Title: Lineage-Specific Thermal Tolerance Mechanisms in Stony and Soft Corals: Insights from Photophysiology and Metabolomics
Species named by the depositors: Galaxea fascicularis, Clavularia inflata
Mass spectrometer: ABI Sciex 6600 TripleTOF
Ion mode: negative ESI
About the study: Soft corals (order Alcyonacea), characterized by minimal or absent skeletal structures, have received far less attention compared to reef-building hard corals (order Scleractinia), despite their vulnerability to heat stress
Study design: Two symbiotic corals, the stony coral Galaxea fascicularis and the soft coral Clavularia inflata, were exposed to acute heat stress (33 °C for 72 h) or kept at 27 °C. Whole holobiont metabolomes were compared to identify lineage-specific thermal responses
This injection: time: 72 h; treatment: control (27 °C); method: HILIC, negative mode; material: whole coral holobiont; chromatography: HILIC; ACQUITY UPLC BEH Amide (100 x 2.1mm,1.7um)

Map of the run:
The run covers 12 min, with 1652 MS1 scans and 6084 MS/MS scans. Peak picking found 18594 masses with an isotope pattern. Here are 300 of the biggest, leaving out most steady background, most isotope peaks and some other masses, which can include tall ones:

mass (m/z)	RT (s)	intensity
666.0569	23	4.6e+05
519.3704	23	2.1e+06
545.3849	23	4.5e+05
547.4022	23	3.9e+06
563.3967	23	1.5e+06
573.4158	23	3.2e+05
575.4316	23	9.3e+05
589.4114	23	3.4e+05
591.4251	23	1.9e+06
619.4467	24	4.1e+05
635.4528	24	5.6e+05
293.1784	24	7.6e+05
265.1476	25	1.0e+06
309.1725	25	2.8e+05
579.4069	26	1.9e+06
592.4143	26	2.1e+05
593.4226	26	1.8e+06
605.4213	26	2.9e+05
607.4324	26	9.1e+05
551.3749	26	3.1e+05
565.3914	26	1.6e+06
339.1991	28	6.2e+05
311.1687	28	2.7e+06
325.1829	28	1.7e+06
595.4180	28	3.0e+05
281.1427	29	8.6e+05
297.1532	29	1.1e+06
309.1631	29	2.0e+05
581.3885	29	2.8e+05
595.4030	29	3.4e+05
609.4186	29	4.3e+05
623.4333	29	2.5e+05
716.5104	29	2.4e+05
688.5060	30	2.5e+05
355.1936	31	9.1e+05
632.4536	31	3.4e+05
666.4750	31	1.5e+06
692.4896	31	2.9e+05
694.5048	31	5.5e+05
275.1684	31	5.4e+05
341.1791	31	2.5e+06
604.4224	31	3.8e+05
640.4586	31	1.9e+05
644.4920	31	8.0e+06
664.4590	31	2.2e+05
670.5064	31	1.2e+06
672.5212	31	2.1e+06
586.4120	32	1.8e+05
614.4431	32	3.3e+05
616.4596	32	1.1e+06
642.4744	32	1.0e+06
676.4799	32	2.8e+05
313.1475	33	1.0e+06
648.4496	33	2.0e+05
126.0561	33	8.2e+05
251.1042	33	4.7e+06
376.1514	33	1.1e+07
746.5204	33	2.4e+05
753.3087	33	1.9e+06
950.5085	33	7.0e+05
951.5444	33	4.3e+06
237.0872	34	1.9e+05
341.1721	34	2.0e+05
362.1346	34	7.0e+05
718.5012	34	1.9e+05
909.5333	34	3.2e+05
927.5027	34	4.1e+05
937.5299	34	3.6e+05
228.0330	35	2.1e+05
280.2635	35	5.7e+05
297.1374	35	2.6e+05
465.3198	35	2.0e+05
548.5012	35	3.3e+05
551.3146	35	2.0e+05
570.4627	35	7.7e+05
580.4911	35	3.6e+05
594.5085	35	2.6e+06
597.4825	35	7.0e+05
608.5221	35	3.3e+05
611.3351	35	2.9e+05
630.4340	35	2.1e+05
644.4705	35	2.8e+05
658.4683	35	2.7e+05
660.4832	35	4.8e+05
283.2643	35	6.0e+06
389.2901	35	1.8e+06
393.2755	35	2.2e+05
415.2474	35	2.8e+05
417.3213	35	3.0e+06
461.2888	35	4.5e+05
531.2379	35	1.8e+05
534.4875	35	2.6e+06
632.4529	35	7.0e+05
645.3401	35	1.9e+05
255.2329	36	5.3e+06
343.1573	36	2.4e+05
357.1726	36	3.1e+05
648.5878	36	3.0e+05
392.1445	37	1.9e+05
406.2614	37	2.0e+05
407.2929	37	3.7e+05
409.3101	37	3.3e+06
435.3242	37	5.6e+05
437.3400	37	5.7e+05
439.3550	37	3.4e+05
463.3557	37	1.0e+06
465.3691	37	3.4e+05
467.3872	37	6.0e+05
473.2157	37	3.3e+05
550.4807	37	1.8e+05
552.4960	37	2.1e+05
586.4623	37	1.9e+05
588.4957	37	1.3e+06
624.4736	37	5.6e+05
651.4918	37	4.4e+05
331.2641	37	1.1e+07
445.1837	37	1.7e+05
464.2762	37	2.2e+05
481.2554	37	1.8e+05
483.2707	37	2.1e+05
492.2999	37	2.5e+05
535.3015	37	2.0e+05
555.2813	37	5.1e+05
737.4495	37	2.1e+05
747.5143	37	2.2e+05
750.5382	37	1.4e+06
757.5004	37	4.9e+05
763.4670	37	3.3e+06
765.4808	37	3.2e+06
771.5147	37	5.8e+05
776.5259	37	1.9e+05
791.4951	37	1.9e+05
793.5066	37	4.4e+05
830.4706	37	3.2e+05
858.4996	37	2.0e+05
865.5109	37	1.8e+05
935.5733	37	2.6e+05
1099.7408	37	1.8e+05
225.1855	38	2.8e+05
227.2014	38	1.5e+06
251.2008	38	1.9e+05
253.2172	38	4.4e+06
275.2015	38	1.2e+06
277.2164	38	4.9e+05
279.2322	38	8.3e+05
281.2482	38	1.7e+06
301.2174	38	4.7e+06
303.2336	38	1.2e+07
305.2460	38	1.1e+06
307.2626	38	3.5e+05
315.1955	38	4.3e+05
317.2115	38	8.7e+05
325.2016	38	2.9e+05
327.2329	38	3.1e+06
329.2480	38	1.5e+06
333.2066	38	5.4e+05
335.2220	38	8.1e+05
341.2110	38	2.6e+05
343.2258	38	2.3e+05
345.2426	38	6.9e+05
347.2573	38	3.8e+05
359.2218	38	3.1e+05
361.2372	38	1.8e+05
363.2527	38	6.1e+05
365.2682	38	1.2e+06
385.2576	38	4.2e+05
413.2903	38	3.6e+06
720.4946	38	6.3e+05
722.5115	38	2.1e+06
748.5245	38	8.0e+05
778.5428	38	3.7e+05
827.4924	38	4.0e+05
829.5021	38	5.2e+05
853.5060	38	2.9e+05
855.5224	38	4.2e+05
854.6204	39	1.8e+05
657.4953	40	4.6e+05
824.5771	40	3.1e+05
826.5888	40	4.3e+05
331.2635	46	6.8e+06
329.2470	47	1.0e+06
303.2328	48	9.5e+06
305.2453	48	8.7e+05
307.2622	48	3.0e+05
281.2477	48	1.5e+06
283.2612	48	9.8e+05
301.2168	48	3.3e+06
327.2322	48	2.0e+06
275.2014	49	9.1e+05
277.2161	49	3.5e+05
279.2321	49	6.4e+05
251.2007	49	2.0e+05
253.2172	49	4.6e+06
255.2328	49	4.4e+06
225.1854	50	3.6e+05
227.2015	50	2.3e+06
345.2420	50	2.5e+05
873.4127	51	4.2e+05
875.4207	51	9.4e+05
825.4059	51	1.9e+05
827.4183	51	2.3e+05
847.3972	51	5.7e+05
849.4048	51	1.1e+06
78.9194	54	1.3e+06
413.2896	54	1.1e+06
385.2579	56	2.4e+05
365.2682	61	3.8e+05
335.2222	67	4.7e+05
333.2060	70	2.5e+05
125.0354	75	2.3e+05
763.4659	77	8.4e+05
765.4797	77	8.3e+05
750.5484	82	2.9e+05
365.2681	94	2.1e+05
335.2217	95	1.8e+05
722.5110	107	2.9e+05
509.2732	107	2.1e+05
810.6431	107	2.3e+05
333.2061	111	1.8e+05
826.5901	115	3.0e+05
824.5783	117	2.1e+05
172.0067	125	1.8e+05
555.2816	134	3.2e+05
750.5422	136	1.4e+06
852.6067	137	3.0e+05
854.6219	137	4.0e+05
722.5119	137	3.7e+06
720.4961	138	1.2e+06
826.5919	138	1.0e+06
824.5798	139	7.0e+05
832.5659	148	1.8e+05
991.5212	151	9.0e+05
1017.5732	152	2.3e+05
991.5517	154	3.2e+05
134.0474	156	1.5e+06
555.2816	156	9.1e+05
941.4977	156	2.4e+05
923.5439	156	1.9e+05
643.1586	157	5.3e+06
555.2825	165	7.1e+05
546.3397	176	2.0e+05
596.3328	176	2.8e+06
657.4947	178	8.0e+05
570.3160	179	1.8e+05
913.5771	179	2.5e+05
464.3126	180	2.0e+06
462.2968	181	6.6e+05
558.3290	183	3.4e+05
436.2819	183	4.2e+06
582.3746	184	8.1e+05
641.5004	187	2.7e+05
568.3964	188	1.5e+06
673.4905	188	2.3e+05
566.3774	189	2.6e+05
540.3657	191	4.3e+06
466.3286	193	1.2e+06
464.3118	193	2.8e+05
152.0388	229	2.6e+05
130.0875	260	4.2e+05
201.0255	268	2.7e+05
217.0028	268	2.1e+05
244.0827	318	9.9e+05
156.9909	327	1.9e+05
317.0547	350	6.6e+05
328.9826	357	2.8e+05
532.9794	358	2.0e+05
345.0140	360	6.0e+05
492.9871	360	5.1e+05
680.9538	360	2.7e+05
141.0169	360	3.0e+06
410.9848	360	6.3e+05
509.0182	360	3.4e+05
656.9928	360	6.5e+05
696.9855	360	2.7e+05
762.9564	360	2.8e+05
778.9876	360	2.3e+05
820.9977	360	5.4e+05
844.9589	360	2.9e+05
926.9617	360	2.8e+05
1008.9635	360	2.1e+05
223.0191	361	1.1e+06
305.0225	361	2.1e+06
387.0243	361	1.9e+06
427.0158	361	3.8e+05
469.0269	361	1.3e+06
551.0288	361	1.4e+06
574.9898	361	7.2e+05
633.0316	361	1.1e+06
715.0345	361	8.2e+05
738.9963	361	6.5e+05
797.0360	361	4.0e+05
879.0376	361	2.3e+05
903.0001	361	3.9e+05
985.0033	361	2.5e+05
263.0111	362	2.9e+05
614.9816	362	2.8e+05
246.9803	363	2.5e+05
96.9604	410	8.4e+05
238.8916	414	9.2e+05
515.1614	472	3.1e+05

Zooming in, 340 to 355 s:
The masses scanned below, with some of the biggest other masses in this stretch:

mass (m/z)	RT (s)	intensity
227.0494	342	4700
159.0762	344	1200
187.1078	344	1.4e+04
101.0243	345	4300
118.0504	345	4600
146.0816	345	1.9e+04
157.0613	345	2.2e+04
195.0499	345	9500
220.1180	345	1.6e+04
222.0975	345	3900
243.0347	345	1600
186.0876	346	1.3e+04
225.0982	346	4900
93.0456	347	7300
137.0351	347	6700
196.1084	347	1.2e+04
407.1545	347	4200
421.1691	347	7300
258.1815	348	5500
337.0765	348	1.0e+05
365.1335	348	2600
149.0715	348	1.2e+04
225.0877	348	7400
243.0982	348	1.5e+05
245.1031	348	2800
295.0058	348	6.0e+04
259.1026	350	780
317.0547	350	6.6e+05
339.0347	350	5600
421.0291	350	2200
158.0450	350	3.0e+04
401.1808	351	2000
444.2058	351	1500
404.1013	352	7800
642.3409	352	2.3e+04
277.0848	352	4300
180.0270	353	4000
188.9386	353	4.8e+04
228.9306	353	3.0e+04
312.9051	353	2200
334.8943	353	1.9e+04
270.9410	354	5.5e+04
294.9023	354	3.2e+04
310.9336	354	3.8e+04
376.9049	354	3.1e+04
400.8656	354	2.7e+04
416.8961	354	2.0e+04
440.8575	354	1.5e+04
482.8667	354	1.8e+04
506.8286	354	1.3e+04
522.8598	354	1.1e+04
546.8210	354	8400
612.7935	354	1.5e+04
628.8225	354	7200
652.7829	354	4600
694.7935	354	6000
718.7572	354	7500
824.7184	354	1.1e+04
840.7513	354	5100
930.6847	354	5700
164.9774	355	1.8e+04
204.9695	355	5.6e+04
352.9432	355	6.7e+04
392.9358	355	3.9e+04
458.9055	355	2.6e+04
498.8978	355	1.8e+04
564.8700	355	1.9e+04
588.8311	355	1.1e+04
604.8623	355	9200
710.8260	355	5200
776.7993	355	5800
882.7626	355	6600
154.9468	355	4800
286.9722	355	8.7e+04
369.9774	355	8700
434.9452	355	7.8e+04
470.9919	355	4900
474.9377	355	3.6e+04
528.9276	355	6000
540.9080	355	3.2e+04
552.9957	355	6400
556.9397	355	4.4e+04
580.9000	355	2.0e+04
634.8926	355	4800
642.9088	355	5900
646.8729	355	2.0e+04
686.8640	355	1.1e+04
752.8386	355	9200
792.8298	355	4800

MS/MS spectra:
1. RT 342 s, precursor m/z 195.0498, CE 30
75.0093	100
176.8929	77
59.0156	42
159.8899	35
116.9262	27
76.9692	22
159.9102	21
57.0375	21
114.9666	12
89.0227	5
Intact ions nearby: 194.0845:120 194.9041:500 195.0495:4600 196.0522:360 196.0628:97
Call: Ion formula C6H11O7-; adduct and structure open. A better scan would help confirm this. Some main peaks are unassigned, so the spectrum may be mixed.

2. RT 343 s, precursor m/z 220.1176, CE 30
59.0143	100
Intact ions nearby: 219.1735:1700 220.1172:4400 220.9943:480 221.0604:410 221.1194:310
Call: Ion C9H18NO5-, likely [M-H]- of C9H19NO5; structure open. A better scan would help confirm this. (p = 0.79).
Annotated peaks: 59.0143 = C2H3O2-

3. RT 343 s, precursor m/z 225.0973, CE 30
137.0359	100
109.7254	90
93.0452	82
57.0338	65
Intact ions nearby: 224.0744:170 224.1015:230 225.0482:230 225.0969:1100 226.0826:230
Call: Ion C9H13N4O3-, likely [M-H]- of C9H14N4O3; structure open. (p = 0.92). Likely class: Carboxylic acids and derivatives. A better scan would help confirm this.
Ranked candidates for C9H14N4O3 [M-H]-: 0.37 Alanylhistidine, CC(N)C(=O)NC(Cc1cnc[nH]1)C(=O)O; 0.31 Carnosine, NCCC(=O)NC(Cc1cnc[nH]1)C(=O)O; 0.32 none of these
Annotated peaks: 137.0359 = C6H5N2O2-; 93.0452 = C5H5N2-; 57.0338 = C3H5O-

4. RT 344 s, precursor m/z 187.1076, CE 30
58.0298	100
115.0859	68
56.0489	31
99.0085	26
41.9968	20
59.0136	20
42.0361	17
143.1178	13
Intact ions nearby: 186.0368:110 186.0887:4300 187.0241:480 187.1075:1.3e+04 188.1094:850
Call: Ion C8H15N2O3-, likely [M-H]- of C8H16N2O3; structure open. (p = 0.96).
Ranked candidates for C8H16N2O3 [M-H]-: 0.39 3-(3-acetamidopropylamino)propanoic acid, CC(=O)NCCCNCCC(=O)O; 0.05 N-alpha-acetyllysine, CC(=O)NC(CCCCN)C(=O)O; 0.56 none of these
Annotated peaks: 143.1178 = C7H15N2O-; 99.0085 = C4H3O3-; 59.0136 = C2H3O2-; 58.0298 = C2H4NO-; 42.0361 = C2H4N-

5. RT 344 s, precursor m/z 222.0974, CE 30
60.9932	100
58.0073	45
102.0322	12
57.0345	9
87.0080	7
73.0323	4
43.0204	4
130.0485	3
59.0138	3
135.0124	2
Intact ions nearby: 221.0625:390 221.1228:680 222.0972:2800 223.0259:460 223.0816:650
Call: Tentative composition C8H16NO6-. (p = 0.50).
Annotated peaks: 87.0080 = C3H3O3-; 60.9932 = CHO3-; 57.0345 = C3H5O-

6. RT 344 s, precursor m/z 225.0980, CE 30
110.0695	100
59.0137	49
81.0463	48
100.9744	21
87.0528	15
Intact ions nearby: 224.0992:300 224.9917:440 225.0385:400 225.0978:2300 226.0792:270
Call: Ion formula C9H13N4O3-; adduct and structure open. A better scan would help confirm this.

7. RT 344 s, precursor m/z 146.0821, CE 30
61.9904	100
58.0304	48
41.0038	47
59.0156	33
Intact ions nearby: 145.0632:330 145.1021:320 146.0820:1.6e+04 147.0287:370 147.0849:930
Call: Ion formula C6H12NO3-; adduct and structure open. Some main peaks are unassigned, so the spectrum may be mixed.

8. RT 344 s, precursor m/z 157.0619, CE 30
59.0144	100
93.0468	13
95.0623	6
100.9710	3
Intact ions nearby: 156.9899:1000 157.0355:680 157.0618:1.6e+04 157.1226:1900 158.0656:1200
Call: Ion formula C6H9N2O3-; adduct and structure open. (p = 0.90).
Ranked candidates for C6H10N2O3 [M-H]-: 0.26 5-hydroxyectoine, CC1=NC(C(=O)O)C(O)CN1; 0.09 5-hydroxyiminopiperidine-2-carboxylic acid, O=C(O)C1CCC(=NO)CN1; 0.06 2-(3-oxopiperazin-2-yl)acetic acid, O=C(O)CC1NCCNC1=O; 0.59 none of these
Annotated peaks: 95.0623 = C5H7N2-; 93.0468 = C5H5N2-; 59.0144 = C2H3O2-

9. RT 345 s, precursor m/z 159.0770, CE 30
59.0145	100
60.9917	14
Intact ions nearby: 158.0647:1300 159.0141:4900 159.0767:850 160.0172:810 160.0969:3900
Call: Ion C6H11N2O3-, likely [M-H]- of C6H12N2O3; structure open. (p = 0.90) The spectrum may be mixed.
Annotated peaks: 59.0145 = C2H3O2-

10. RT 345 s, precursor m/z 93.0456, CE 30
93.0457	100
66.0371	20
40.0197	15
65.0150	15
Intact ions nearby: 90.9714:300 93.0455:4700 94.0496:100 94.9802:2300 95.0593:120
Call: Appears at about the same time as scan 3, which has this ion among its fragments, so it may be a piece formed before the scan. From this scan alone: Ion C5H5N2-, likely [M-H]- of C5H6N2; structure open. (p = 0.94).
Annotated peaks: 93.0457 = C5H5N2- (precursor); 65.0150 = C3HN2-; 40.0197 = C2H2N-

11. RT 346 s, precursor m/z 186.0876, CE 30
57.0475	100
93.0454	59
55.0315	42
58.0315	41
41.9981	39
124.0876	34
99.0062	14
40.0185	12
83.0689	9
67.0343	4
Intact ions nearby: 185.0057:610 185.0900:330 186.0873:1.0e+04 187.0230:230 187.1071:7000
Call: Ion C7H12N3O3-, likely [M-H]- of C7H13N3O3; structure open.

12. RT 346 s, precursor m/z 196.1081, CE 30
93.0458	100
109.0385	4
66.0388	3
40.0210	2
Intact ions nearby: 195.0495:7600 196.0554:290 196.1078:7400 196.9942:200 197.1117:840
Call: Ion C9H14N3O2-, likely [M-H]- of C9H15N3O2; structure open. (p = 0.87). Likely class: Carboxylic acids and derivatives.
Ranked candidates for C9H15N3O2 [M-H]-: 0.45 Hercynine, C[N+](C)(C)C(Cc1cnc[nH]1)C(=O)[O-]; 0.03 3-(1H-imidazol-5-yl)-2-(propylamino)propanoic acid, CCCNC(Cc1cnc[nH]1)C(=O)O; 0.52 none of these
Annotated peaks: 93.0458 = C5H5N2-

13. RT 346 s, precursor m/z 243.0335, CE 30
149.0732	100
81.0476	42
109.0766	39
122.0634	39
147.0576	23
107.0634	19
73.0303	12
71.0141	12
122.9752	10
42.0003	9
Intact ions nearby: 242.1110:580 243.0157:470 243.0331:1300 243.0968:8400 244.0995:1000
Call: Low-mass fragments fit 73.0303 C3H5O2-, 71.0141 C3H3O2-. The spectrum may be mixed.

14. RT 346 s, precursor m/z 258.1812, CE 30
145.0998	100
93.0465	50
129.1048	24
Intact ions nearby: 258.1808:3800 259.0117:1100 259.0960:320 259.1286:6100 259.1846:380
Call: Tentative composition C12H24N3O3-. A better scan would help confirm this. Some main peaks are unassigned, so the spectrum may be mixed.

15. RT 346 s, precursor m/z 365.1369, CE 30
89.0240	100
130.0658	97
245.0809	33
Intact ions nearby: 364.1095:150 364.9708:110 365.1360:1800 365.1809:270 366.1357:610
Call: [M-H]- of C17H22N2O7; best candidate, uncertain: Tryptophan 2-C-mannoside, NC(Cc1c(C2OC(CO)C(O)C(O)C2O)[nH]c2ccccc12)C(=O)O. A better scan would help confirm this. (p = 0.61).
Ranked candidates for C17H22N2O7 [M-H]-: 0.61 Tryptophan 2-C-mannoside, NC(Cc1c(C2OC(CO)C(O)C(O)C2O)[nH]c2ccccc12)C(=O)O; 0.04 O=C(O)C1Cc2c([nH]c3ccccc23)C(C(O)C(O)C(O)C(O)CO)N1; 0.03 NC(Cc1c[nH]c2ccccc12)C(=O)C(O)C(=O)C(O)C(O)C(O)CO; 0.32 none of these
Annotated peaks: 245.0809 = C14H13O4-; 130.0658 = C9H8N-; 89.0240 = C3H5O3-

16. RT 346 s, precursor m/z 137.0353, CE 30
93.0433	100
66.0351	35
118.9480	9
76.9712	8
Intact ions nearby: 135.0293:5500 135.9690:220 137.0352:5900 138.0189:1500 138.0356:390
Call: Elutes with scan 3, whose fragments include this mass, so it may be a piece formed before the scan. Without that clue: Ion C6H5N2O2-, likely [M-H]- of C6H6N2O2; structure open.

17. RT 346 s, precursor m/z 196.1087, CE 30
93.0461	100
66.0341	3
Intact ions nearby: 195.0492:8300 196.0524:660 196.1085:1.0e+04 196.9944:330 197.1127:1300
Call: Ion C9H14N3O2-, likely [M-H]- of C9H15N3O2; structure open. (p = 0.87). Likely class: Carboxylic acids and derivatives.
Ranked candidates for C9H15N3O2 [M-H]-: 0.45 Hercynine, C[N+](C)(C)C(Cc1cnc[nH]1)C(=O)[O-]; 0.03 3-(1H-imidazol-5-yl)-2-(propylamino)propanoic acid, CCCNC(Cc1cnc[nH]1)C(=O)O; 0.52 none of these
Annotated peaks: 93.0461 = C5H5N2-

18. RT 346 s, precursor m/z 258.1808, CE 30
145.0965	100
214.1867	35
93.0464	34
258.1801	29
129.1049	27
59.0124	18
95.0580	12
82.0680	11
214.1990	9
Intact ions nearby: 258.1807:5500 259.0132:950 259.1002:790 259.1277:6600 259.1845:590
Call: Tentative composition C12H24N3O3-. A better scan would help confirm this. Some main peaks are unassigned, so the spectrum may be mixed.

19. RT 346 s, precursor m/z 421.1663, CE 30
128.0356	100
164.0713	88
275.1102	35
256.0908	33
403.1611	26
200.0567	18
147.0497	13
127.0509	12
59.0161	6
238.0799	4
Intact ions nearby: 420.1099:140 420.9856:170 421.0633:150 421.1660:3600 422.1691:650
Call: Precursor loses C6H10O4 to 275.1102. Low-mass fragments fit 128.0356 C5H6NO3-, 127.0509 C5H7N2O2-.

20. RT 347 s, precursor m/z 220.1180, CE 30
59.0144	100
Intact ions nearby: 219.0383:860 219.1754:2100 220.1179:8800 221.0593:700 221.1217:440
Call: Ion C9H18NO5-, likely [M-H]- of C9H19NO5; structure open. A better scan would help confirm this. (p = 0.79).
Annotated peaks: 59.0144 = C2H3O2-

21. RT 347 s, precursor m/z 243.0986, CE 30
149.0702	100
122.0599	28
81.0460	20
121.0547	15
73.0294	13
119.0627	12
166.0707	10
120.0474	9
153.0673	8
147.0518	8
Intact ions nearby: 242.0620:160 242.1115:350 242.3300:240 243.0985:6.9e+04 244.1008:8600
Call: Tentative composition C10H15N2O5-. (p = 0.53).
Annotated peaks: 153.0673 = C7H9N2O2-; 122.0599 = C7H8NO-; 81.0460 = C4H5N2-; 73.0294 = C3H5O2-

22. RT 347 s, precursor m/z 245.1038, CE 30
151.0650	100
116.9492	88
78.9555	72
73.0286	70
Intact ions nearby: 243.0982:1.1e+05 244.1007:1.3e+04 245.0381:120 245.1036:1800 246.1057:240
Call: Tentative composition C11H17O6-. A better scan would help confirm this. Some main peaks are unassigned, so the spectrum may be mixed.

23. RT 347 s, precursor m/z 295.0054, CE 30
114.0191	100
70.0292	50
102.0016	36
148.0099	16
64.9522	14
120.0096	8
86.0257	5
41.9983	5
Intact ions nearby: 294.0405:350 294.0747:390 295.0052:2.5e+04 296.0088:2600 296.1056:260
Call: Ion C8H11N2O6S2-, likely [M-H]- of C8H12N2O6S2; structure open. (p = 0.99). Likely class: Carboxylic acids and derivatives.
Ranked candidates for C8H12N2O6S2 [M-H]-: 0.48 O=CNC(CSSCC(NC=O)C(=O)O)C(=O)O; 0.12 O=CNC(CSSCC(C=O)NC(=O)O)C(=O)O; 0.06 NC(CSSCC(C(=O)O)N(C=O)C=O)C(=O)O; 0.34 none of these
Annotated peaks: 148.0099 = C7H4N2S-•; 114.0191 = C4H4NO3-; 102.0016 = C3H4NOS-; 86.0257 = C3H4NO2-; 70.0292 = C3H4NO-; 64.9522 = HS2-; 41.9983 = CNO-

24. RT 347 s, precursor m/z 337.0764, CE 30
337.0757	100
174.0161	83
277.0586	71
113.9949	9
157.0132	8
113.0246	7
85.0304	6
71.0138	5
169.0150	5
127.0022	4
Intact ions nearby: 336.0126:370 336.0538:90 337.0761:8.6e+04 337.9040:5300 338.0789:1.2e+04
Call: Ion formula C12H17O11-; adduct and structure open. (p = 1.00). Likely class: Fatty Acyls.
Annotated peaks: 337.0757 = C12H17O11- (precursor); 174.0161 = C6H6O6-•; 169.0150 = C7H5O5-; 157.0132 = C6H5O5-; 113.9949 = C4H2O4-•; 113.0246 = C5H5O3-; 85.0304 = C4H5O2-; 71.0138 = C3H3O2-

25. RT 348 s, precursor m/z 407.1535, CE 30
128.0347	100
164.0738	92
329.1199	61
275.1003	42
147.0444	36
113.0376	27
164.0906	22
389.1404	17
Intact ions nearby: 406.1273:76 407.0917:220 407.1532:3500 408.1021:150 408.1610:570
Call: [M-H]- of C18H24N4O7; a weak lead is Asn-Glu-Phe, NC(=O)CC(N)C(=O)NC(CCC(=O)O)C(=O)NC(Cc1ccccc1)C(=O)O or something close to it. A better scan would help confirm this. (p = 0.51).
Ranked candidates for C18H24N4O7 [M-H]-: 0.34 Asn-Glu-Phe, NC(=O)CC(N)C(=O)NC(CCC(=O)O)C(=O)NC(Cc1ccccc1)C(=O)O; 0.66 none of these
Annotated peaks: 275.1003 = C9H15N4O6-; 147.0444 = C9H7O2-; 128.0347 = C5H6NO3-

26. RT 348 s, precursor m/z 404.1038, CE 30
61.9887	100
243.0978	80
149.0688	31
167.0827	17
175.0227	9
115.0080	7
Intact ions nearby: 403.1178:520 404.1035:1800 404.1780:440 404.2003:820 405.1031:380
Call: Unknown.

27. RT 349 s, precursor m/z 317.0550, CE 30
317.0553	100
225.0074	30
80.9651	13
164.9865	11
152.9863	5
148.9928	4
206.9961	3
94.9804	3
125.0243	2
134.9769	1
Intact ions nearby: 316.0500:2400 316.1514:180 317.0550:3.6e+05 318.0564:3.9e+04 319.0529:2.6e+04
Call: Ion C9H17O10S-, likely [M-H]- of C9H18O10S; structure open. (p = 0.99).
Ranked candidates for C9H18O10S [M-H]-: 0.44 O=S(=O)(O)CC1OC(OCC(O)CO)C(O)C(O)C1O; 0.19 O=S(=O)(O)CC1OC(OC(CO)CO)C(O)C(O)C1O; 0.37 none of these
Annotated peaks: 317.0553 = C9H17O10S- (precursor); 225.0074 = C6H9O7S-; 206.9961 = C6H7O6S-; 164.9865 = C4H5O5S-; 152.9863 = C3H5O5S-; 125.0243 = C6H5O3-; 94.9804 = CH3O3S-; 80.9651 = HO3S-

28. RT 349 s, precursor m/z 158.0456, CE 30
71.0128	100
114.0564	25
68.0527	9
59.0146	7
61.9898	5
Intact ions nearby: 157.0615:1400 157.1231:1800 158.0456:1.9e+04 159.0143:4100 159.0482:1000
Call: Ion formula C6H8NO4-; adduct and structure open. (p = 1.00).
Annotated peaks: 114.0564 = C5H8NO2-; 71.0128 = C3H3O2-; 59.0146 = C2H3O2-

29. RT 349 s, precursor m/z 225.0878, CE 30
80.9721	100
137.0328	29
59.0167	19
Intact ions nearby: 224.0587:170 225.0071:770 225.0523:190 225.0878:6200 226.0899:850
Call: Ion formula C10H13N2O4-; adduct and structure open. A better scan would help confirm this. Some main peaks are unassigned, so the spectrum may be mixed.

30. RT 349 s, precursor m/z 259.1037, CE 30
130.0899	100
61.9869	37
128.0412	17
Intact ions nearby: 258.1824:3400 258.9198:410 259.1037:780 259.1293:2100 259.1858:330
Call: Tentative composition C9H15N4O5-. Another ion of the same compound would help confirm this. Some main peaks are unassigned, so the spectrum may be mixed. The spectrum may be mixed.

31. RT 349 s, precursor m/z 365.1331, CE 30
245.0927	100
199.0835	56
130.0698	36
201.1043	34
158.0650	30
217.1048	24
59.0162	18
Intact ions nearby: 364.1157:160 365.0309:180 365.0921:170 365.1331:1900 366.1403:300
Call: [M-H]- of C17H22N2O7; best candidate, uncertain: Tryptophan 2-C-mannoside, NC(Cc1c(C2OC(CO)C(O)C(O)C2O)[nH]c2ccccc12)C(=O)O. A better scan would help confirm this. (p = 0.61).
Ranked candidates for C17H22N2O7 [M-H]-: 0.61 Tryptophan 2-C-mannoside, NC(Cc1c(C2OC(CO)C(O)C(O)C2O)[nH]c2ccccc12)C(=O)O; 0.04 O=C(O)C1Cc2c([nH]c3ccccc23)C(C(O)C(O)C(O)C(O)CO)N1; 0.03 NC(Cc1c[nH]c2ccccc12)C(=O)C(O)C(=O)C(O)C(O)C(O)CO; 0.32 none of these
Annotated peaks: 245.0927 = C13H13N2O3-; 201.1043 = C12H13N2O-; 199.0835 = C6H15O7-

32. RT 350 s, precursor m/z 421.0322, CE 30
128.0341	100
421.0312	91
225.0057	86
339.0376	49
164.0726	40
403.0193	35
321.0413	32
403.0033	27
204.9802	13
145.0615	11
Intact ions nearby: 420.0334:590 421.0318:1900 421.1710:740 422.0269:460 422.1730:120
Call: Low-mass fragments fit 145.0615 C5H9N2O3-. Candidate ion formulas, none certain: C17H10FN2O10-, score 0.20.

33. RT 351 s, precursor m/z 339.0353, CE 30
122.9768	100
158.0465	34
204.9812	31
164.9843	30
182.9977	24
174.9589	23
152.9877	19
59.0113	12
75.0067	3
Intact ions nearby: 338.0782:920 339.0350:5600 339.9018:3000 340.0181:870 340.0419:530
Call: Elutes with scan 27, and together they fit one molecule, C9H18O10S, as [M-H]- there and [M+Na-2H]- here. So this ion is probably C9H16NaO10S-.
Annotated peaks: 204.9812 = C6H5O6S-; 182.9977 = C4H7O6S-; 164.9843 = C2H6NaO5S-; 122.9768 = C2H3O4S-

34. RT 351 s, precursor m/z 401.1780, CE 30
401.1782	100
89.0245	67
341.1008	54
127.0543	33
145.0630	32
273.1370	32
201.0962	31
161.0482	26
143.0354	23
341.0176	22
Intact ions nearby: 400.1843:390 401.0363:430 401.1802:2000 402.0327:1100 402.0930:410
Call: Low-mass fragments fit 89.0245 C3H5O3-. Commonly read as 89.0245 (lactate), though other structures fit.

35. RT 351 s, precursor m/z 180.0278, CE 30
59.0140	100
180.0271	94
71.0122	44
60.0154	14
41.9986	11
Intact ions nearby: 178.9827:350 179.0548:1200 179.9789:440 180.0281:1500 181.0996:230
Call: Tentative composition C6H7NNaO4-. Another ion of the same compound would help confirm this. (p = 0.83).
Annotated peaks: 180.0271 = C6H7NNaO4- (precursor); 71.0122 = CH4NaO2-; 59.0140 = C2H3O2-; 41.9986 = CNO-

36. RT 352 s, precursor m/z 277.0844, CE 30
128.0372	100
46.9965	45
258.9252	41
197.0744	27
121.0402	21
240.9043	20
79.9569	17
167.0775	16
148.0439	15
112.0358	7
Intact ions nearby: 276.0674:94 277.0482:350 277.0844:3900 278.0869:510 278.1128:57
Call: [M-H]- of C10H18N2O5S; a weak lead is gamma-Glutamylmethionine, CSCCC(NC(=O)CCC(N)C(=O)O)C(=O)O or something close to it. (p = 0.62). Likely class: Carboxylic acids and derivatives.
Ranked candidates for C10H18N2O5S [M-H]-: 0.23 gamma-Glutamylmethionine, CSCCC(NC(=O)CCC(N)C(=O)O)C(=O)O; 0.77 none of these
Annotated peaks: 197.0744 = C9H13N2OS-; 167.0775 = C9H13NS-•; 148.0439 = C5H10NO2S-; 121.0402 = C6H5N2O-; 46.9965 = CH3S-

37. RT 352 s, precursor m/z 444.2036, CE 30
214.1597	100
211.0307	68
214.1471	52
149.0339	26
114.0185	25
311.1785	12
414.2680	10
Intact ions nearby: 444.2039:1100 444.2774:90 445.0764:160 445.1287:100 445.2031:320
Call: Low-mass fragments fit 114.0185 C4H4NO3-.

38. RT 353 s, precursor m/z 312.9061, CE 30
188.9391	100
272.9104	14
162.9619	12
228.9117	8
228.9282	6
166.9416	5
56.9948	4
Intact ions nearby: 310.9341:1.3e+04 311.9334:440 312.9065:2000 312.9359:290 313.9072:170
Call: Reads as inorganic or metal-containing ion. (p = 0.80)

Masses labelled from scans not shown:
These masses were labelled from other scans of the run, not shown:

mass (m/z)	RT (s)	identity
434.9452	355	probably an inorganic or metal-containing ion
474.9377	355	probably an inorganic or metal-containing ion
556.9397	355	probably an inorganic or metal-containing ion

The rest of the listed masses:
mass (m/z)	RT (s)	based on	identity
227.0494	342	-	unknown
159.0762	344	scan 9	probably C6H12N2O3 [M-H]- (the spectrum may be mixed)
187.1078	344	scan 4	probably C8H16N2O3 [M-H]-
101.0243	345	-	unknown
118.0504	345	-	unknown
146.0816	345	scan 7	probably C6H12NO3- (the spectrum may be mixed)
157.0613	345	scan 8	C6H9N2O3-
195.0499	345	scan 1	probably C6H11O7- (the spectrum may be mixed)
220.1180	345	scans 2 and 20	probably C9H19NO5 [M-H]-
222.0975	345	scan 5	tentatively C8H16NO6-
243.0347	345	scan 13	unknown
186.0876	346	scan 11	probably C7H13N3O3 [M-H]-
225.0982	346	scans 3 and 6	probably C9H14N4O3 [M-H]-
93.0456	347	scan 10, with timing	C5H5N2-, probably an in-source fragment of the molecule that gives 186.0876 (C7H13N3O3)
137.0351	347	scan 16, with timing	C6H5N2O2-, probably an in-source fragment of the molecule that gives 225.0982 (C9H14N4O3)
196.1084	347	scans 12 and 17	probably C9H15N3O2 [M-H]-
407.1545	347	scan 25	tentatively Asn-Glu-Phe or an isomer, C18H24N4O7 [M-H]-
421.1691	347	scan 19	unknown
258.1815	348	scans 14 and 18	tentatively C12H24N3O3- (the spectrum may be mixed)
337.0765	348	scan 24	C12H17O11-
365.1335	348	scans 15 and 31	tentatively Tryptophan 2-C-mannoside, C17H22N2O7 [M-H]-
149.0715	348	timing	probably an in-source fragment of the molecule that gives 243.0982 (tentatively C10H15N2O5-)
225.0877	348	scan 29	probably C10H13N2O4- (the spectrum may be mixed)
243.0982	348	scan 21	tentatively C10H15N2O5-
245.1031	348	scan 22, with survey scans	probably an isotope peak of 243.0982, and not the ion that its scan alone suggests
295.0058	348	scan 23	probably C8H12N2O6S2 [M-H]-
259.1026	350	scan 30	tentatively C9H15N4O5- (the spectrum may be mixed)
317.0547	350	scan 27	probably C9H18O10S [M-H]-
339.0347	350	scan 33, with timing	probably [M+Na-2H]- of the molecule that gives 317.0547 (C9H18O10S)
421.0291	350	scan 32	unknown
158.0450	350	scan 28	C6H8NO4-
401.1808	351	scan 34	unknown
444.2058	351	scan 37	unknown
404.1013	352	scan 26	unknown
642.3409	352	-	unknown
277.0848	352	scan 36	tentatively gamma-Glutamylmethionine or an isomer, C10H18N2O5S [M-H]-
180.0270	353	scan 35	tentatively C6H7NNaO4-
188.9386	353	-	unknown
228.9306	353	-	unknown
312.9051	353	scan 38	probably an inorganic or metal-containing ion
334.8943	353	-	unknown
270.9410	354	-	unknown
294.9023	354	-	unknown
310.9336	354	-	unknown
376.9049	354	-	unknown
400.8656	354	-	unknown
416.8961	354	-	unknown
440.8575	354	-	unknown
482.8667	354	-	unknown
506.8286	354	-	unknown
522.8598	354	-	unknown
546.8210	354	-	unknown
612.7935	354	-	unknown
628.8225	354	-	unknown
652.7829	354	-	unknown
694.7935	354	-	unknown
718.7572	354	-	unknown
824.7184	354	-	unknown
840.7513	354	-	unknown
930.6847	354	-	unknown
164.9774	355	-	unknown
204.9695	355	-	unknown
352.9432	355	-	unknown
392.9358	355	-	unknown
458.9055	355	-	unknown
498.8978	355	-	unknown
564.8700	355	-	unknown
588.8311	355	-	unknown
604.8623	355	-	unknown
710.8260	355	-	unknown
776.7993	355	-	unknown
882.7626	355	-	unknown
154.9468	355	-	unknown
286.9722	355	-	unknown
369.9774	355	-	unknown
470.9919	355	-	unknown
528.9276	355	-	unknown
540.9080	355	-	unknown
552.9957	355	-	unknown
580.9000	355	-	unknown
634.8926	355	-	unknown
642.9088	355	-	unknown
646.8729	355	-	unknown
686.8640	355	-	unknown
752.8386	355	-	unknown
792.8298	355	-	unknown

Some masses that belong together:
- At 346 s, 2 masses probably come from one molecule, C7H13N3O3: 186.0876 [M-H]- and 93.0456 fragment.
- At 346 s, 2 masses probably come from one molecule, C9H14N4O3: 225.0982 [M-H]- and 137.0351 fragment.
- At 350 s, 2 masses probably come from one molecule, C9H18O10S: 317.0547 [M-H]- and 339.0347 [M+Na-2H]-.